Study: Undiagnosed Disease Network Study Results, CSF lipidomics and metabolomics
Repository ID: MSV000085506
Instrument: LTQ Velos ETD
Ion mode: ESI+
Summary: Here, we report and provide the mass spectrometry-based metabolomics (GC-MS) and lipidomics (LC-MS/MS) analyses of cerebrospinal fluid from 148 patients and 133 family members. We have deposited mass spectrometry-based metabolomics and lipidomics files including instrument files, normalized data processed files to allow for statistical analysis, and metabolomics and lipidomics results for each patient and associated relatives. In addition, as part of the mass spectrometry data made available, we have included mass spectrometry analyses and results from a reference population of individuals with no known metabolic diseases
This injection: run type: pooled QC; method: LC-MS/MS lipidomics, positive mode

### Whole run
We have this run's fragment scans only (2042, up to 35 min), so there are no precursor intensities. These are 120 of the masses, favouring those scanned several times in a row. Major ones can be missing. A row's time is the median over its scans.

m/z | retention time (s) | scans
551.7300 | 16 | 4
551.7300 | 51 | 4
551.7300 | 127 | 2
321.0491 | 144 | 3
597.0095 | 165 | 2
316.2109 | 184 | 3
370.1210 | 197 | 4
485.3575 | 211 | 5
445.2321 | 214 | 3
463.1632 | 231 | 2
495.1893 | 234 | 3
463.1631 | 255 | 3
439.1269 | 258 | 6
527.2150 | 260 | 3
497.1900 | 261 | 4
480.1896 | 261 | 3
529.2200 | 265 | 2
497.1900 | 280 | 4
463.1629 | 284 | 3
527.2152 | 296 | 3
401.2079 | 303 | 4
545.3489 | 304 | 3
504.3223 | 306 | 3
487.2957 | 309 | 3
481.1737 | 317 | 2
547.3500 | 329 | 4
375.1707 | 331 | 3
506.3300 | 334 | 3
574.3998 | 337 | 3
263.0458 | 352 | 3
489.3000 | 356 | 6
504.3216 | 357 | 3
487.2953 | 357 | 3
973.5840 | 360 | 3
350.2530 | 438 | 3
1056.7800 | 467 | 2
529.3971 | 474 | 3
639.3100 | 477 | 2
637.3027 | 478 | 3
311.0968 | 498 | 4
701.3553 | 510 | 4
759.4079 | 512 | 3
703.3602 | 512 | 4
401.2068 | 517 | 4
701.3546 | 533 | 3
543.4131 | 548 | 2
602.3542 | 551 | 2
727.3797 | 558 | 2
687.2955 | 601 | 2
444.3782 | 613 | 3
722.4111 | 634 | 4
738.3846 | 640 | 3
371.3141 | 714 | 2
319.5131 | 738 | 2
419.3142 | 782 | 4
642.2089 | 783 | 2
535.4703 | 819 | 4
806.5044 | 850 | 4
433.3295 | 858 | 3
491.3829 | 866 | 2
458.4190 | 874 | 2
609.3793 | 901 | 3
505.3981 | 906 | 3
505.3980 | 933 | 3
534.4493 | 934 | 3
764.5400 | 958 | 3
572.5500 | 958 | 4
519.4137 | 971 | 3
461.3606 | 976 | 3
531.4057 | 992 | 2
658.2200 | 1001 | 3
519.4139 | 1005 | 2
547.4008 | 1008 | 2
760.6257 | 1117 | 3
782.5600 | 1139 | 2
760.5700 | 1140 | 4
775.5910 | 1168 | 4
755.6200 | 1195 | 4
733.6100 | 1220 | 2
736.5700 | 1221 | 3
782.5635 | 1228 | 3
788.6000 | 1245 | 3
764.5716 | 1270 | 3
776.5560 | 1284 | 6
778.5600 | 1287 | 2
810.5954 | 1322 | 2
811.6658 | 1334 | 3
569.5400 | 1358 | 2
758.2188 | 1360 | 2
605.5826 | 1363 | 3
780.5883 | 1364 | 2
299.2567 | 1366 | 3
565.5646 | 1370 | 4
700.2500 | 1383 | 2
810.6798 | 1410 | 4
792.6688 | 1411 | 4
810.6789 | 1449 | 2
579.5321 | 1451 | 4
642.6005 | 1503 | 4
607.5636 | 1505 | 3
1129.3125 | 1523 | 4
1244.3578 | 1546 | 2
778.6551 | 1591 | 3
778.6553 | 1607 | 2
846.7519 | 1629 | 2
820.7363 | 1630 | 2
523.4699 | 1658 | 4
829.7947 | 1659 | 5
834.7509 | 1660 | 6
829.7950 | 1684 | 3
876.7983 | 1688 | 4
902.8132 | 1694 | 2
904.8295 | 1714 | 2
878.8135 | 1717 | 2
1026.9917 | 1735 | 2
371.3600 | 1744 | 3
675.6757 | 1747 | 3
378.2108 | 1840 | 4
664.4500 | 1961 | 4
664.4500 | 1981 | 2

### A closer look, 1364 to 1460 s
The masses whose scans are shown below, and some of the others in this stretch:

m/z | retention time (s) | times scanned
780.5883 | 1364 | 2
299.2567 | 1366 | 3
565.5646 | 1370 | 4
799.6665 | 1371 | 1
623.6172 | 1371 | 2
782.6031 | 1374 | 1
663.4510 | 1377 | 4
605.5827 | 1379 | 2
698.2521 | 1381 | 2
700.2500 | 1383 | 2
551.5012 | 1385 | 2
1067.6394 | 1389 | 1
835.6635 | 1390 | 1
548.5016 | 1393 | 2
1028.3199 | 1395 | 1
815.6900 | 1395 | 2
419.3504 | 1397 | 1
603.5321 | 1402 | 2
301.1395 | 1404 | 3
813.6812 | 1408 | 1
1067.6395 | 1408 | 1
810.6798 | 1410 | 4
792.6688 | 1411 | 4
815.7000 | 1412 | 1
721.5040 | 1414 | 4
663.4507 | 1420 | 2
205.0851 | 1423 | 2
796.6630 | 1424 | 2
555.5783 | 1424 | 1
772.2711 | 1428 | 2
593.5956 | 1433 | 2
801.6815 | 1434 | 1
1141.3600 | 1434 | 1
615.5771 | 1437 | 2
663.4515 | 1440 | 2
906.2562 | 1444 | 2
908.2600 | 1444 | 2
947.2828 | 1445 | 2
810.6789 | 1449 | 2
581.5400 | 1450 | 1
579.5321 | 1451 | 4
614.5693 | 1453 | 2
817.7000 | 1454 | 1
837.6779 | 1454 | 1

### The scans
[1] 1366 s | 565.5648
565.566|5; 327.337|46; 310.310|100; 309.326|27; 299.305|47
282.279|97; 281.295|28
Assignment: [M+H]+ of C36H72N2O2; probably N-[2-(hexadecanoylamino)ethyl]octadecanamide, CCCCCCCCCCCCCCCCCC(=O)NCCNC(=O)CCCCCCCCCCCCCCC or a near isomer. Class: Fatty Acyls.
Peaks:
281.295 C18H37N2+
282.279 C18H36NO+
299.305 C18H39N2O+
309.326 C20H41N2+
310.310 C20H40NO+
327.337 C20H43N2O+
565.566 C36H73N2O2+ (precursor)

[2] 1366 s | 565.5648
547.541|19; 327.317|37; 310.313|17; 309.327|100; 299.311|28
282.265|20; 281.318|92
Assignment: Ion formula probably C36H73N2O2+.

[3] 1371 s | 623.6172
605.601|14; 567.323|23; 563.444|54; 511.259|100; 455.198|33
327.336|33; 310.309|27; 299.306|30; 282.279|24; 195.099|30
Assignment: Reads as inorganic or metal-containing ion. A better scan would help confirm this.

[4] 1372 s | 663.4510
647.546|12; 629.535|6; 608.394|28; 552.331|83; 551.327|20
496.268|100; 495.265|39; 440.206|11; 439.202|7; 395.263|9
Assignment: Tentatively Tris(2,4-di-tert-butylphenyl)phosphate, CC(C)(C)c1ccc(OP(=O)(Oc2ccc(C(C)(C)C)cc2C(C)(C)C)Oc2ccc(C(C)(C)C)cc2C(C)(C)C)c(C(C)(C)C)c1 (C42H63O4P, [M+H]+).

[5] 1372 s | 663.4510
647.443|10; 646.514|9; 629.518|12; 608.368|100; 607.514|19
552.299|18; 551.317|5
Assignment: Composition C42H64O4P+; not identified further. A better scan would help confirm this. Some main peaks are unassigned, so the spectrum may be mixed.

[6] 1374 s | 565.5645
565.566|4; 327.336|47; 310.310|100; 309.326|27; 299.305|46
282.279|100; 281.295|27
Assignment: [M+H]+ of C36H72N2O2; probably N-[2-(hexadecanoylamino)ethyl]octadecanamide, CCCCCCCCCCCCCCCCCC(=O)NCCNC(=O)CCCCCCCCCCCCCCC or a near isomer. Class: Fatty Acyls.
Peaks:
281.295 C18H37N2+
282.279 C18H36NO+
299.305 C18H39N2O+
309.326 C20H41N2+
310.310 C20H40NO+
327.336 C20H43N2O+
565.566 C36H73N2O2+ (precursor)

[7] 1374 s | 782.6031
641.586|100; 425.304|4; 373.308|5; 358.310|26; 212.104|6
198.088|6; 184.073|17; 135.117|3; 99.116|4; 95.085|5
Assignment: Composition C45H85NO7P+; not identified further. Class: Glycerophospholipids.
Peaks:
95.085 C7H11+
184.073 C5H15NO4P+
198.088 C6H17NO4P+
212.104 C7H19NO4P+
358.310 C24H40NO+
373.308 C25H41O2+
425.304 C28H41O3+
641.586 C43H77O3+

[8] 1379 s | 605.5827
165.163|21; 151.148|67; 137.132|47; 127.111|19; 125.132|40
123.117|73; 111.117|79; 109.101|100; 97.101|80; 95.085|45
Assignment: Ranked ion formulas (unconfirmed): C40H77O3+, score 0.32. Fragments with one fitting formula: 165.163 C12H21+, 151.148 C11H19+, 137.132 C10H17+, 125.132 C9H17+, 123.117 C9H15+, 111.117 C8H15+, 109.101 C8H13+, 97.101 C7H13+, 95.085 C7H11+.

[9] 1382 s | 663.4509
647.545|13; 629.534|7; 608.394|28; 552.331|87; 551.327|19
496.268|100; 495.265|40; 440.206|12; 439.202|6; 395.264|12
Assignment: Tentatively Tris(2,4-di-tert-butylphenyl)phosphate, CC(C)(C)c1ccc(OP(=O)(Oc2ccc(C(C)(C)C)cc2C(C)(C)C)Oc2ccc(C(C)(C)C)cc2C(C)(C)C)c(C(C)(C)C)c1 (C42H63O4P, [M+H]+).

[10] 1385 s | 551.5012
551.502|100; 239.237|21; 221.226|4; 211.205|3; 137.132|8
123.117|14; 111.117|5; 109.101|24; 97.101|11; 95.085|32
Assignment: Composition C35H67O4+; not identified further.
Peaks:
95.085 C7H11+
97.101 C7H13+
109.101 C8H13+
111.117 C8H15+
123.117 C9H15+
137.132 C10H17+
211.205 C14H27O+
221.226 C16H29+
239.237 C16H31O+
551.502 C35H67O4+ (precursor)

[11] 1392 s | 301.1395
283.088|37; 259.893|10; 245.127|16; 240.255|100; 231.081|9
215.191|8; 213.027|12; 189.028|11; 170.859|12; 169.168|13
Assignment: Composition C16H22NaO4+; not identified further. This ion alone may not settle the call.

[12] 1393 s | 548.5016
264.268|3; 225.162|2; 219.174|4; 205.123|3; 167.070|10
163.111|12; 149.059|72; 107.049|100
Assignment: [M+NH4]+ of C35H62O3; probably Irganox 1076, CCCCCCCCCCCCCCCCCCOC(=O)CCc1cc(C(C)(C)C)c(O)c(C(C)(C)C)c1 or a near isomer.
Peaks:
107.049 C7H7O+
149.059 C9H9O2+
163.111 C11H15O+
167.070 C9H11O3+
219.174 C15H23O+

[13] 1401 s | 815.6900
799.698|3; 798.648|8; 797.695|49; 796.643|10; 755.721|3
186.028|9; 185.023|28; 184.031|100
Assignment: Ion formula probably C47H94N2O6P+. The selected precursor is its M+2 isotope peak.

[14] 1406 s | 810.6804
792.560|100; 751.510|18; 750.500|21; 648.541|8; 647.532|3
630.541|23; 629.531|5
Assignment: Composition C48H92NO8+; not identified further. A better scan would help confirm this. Some main peaks are unassigned, so the spectrum may be mixed.

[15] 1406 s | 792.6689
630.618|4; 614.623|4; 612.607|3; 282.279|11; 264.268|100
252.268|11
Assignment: Probably HexCer 42:2;O2, C48H91NO8, as [M+H-H2O]+.
Peaks:
252.268 C17H34N+
264.268 C18H34N+
282.279 C18H36NO+
614.623 C42H80NO+

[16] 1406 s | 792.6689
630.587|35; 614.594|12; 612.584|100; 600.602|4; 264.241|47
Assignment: Probably HexCer 42:2;O2, C48H91NO8, as [M+H-H2O]+. A better scan would help confirm this.
Peaks:
612.584 C42H76O2+•

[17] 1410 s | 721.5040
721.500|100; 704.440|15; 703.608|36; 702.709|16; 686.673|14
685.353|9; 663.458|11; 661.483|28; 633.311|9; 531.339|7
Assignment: Mass differences fit C2H4O2 to 661.483.

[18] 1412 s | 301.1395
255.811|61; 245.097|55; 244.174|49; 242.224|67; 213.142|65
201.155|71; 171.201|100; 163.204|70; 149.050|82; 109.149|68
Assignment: Ion formula probably C16H22NaO4+. A better scan would help confirm this.

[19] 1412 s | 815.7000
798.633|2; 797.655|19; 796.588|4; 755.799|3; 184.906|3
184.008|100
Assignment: Ion formula probably C47H96N2O6P+.

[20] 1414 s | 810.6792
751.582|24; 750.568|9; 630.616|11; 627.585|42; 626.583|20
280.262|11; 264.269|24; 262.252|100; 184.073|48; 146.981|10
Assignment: Mass differences fit C6H12O6 to 630.616.

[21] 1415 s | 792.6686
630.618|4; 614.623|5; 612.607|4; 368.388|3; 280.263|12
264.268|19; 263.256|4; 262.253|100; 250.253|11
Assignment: Tentatively the lipid HexCer 42:2;O2 (C48H91NO8, [M+H-H2O]+).
Peaks:
250.253 C17H32N+
262.253 C18H32N+
264.268 C18H34N+
280.263 C18H34NO+
614.623 C42H80NO+
630.618 C42H80NO2+

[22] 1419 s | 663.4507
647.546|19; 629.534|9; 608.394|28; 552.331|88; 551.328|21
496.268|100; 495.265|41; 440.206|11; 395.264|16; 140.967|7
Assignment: Tentatively Tris(2,4-di-tert-butylphenyl)phosphate, CC(C)(C)c1ccc(OP(=O)(Oc2ccc(C(C)(C)C)cc2C(C)(C)C)Oc2ccc(C(C)(C)C)cc2C(C)(C)C)c(C(C)(C)C)c1 (C42H63O4P, [M+H]+).

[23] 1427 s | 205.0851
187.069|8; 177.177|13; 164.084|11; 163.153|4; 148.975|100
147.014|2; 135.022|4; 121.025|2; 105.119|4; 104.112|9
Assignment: Composition C12H13O3+; not identified further. A better scan would help confirm this. Some main peaks are unassigned, so the spectrum may be mixed.

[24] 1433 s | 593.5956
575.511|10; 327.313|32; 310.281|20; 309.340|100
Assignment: Ion formula probably C38H77N2O2+. A better scan would help confirm this.

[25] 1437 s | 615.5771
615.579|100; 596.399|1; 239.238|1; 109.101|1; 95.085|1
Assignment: [M+Na]+ of C38H76N2O2; probably CCCCCCCCCCCCCCCCCC(=O)NCCNC(=O)CCCCCCCCCCCCCCCCC or a near isomer. Class: Fatty Acyls. This ion alone may not settle the call.
Peaks:
95.085 C7H11+
109.101 C8H13+
615.579 C38H76N2NaO2+ (precursor)

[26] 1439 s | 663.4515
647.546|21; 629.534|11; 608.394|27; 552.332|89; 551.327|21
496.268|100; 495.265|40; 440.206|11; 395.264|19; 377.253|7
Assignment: Tentatively Tris(2,4-di-tert-butylphenyl)phosphate, CC(C)(C)c1ccc(OP(=O)(Oc2ccc(C(C)(C)C)cc2C(C)(C)C)Oc2ccc(C(C)(C)C)cc2C(C)(C)C)c(C(C)(C)C)c1 (C42H63O4P, [M+H]+).

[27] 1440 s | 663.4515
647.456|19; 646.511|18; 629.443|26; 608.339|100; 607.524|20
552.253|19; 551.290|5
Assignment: Composition C42H64O4P+; not identified further. A better scan would help confirm this. Some main peaks are unassigned, so the spectrum may be mixed.

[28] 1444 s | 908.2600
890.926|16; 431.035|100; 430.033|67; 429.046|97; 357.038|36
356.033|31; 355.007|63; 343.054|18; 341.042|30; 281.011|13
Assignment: Reads as siloxane background ion. A better scan would help confirm this.

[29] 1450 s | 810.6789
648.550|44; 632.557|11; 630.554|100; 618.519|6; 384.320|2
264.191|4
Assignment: Composition C48H92NO8+; not identified further. A better scan would help confirm this.

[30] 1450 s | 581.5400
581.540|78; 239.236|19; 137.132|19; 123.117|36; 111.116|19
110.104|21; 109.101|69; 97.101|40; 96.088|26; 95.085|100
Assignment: Ion formula probably C37H71O4+. The selected precursor is its M+2 isotope peak.

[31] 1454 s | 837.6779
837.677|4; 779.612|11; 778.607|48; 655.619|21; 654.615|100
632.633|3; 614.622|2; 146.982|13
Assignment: C47H95N2NaO6P+; most likely C47H95N2O6P as [M+Na]+. No structure assigned. Class: Sphingolipids.
Peaks:
146.982 C2H5NaO4P+
778.607 C44H86NNaO6P+ (C3H9N lost)
837.677 C47H95N2NaO6P+ (precursor)

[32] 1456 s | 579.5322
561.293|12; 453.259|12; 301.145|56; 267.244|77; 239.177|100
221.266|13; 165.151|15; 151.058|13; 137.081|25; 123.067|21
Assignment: Composition C37H71O4+; not identified further. A better scan would help confirm this.

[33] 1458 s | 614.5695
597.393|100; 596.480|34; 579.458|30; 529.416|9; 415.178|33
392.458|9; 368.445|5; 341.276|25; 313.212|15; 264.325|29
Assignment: Ion formula probably C37H76NO5+. A better scan would help confirm this.

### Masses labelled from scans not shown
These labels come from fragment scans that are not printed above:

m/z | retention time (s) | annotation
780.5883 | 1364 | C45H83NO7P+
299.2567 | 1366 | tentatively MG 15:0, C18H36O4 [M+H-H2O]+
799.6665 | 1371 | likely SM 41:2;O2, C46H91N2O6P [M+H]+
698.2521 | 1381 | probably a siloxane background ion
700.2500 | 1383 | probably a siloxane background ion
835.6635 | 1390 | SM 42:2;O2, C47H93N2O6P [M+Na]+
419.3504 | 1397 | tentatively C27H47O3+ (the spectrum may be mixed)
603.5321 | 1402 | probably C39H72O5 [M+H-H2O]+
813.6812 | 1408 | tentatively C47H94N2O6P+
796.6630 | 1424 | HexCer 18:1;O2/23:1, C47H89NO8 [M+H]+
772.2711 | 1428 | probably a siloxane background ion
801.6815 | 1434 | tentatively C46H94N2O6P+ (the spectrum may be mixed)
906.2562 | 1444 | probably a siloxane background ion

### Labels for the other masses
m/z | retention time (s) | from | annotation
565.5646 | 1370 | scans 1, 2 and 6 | likely N-[2-(hexadecanoylamino)ethyl]octadecanamide or an isomer, C36H72N2O2 [M+H]+, usually a lab contaminant
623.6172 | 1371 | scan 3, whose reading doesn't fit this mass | unknown
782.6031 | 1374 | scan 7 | C45H85NO7P+
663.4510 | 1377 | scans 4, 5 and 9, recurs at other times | tentatively Tris(2,4-di-tert-butylphenyl)phosphate, C42H63O4P [M+H]+, usually a lab contaminant (perhaps background, or a peak's tail)
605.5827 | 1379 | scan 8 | unknown
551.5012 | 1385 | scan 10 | C35H67O4+
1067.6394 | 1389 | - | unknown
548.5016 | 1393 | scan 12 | likely Irganox 1076 or an isomer, C35H62O3 [M+NH4]+, usually a lab contaminant
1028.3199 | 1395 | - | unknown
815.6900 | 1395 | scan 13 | perhaps an isotope peak of C47H94N2O6P+
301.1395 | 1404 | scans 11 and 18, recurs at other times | probably C16H22NaO4+ (perhaps background, or a peak's tail)
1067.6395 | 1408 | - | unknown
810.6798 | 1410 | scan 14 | probably C48H92NO8+ (the spectrum may be mixed)
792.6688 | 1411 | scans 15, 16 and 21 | likely HexCer 42:2;O2, C48H91NO8 [M+H-H2O]+
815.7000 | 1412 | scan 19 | tentatively C47H96N2O6P+
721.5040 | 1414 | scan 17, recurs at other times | unknown (perhaps background, or a peak's tail)
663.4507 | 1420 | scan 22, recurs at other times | tentatively Tris(2,4-di-tert-butylphenyl)phosphate, C42H63O4P [M+H]+, usually a lab contaminant (perhaps background, or a peak's tail)
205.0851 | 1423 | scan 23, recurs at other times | probably C12H13O3+ (the spectrum may be mixed) (perhaps background, or a peak's tail)
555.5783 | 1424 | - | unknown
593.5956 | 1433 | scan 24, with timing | probably [M+H]+ of the molecule that gives 615.5771 (C38H76N2O2), usually a lab contaminant
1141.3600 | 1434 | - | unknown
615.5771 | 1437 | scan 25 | likely CCCCCCCCCCCCCCCCCC(=O)NCCNC(=O)CCCCCCCCCCCCCCCCC or an isomer, C38H76N2O2 [M+Na]+, usually a lab contaminant
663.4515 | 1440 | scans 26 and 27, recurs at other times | tentatively Tris(2,4-di-tert-butylphenyl)phosphate, C42H63O4P [M+H]+, usually a lab contaminant (perhaps background, or a peak's tail)
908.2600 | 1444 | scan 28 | probably a siloxane background ion
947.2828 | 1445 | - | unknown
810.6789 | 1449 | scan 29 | probably C48H92NO8+
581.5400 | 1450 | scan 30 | perhaps an isotope peak of C37H71O4+
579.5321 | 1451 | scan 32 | probably C37H71O4+
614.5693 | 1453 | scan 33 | tentatively C37H76NO5+
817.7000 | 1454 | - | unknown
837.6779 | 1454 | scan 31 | probably C47H95N2O6P [M+Na]+

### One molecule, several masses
- At 1437 s, 2 masses probably come from one molecule, likely CCCCCCCCCCCCCCCCCC(=O)NCCNC(=O)CCCCCCCCCCCCCCCCC or an isomer (C38H76N2O2), usually a lab contaminant: 615.5771 [M+Na]+ and 593.5956 [M+H]+.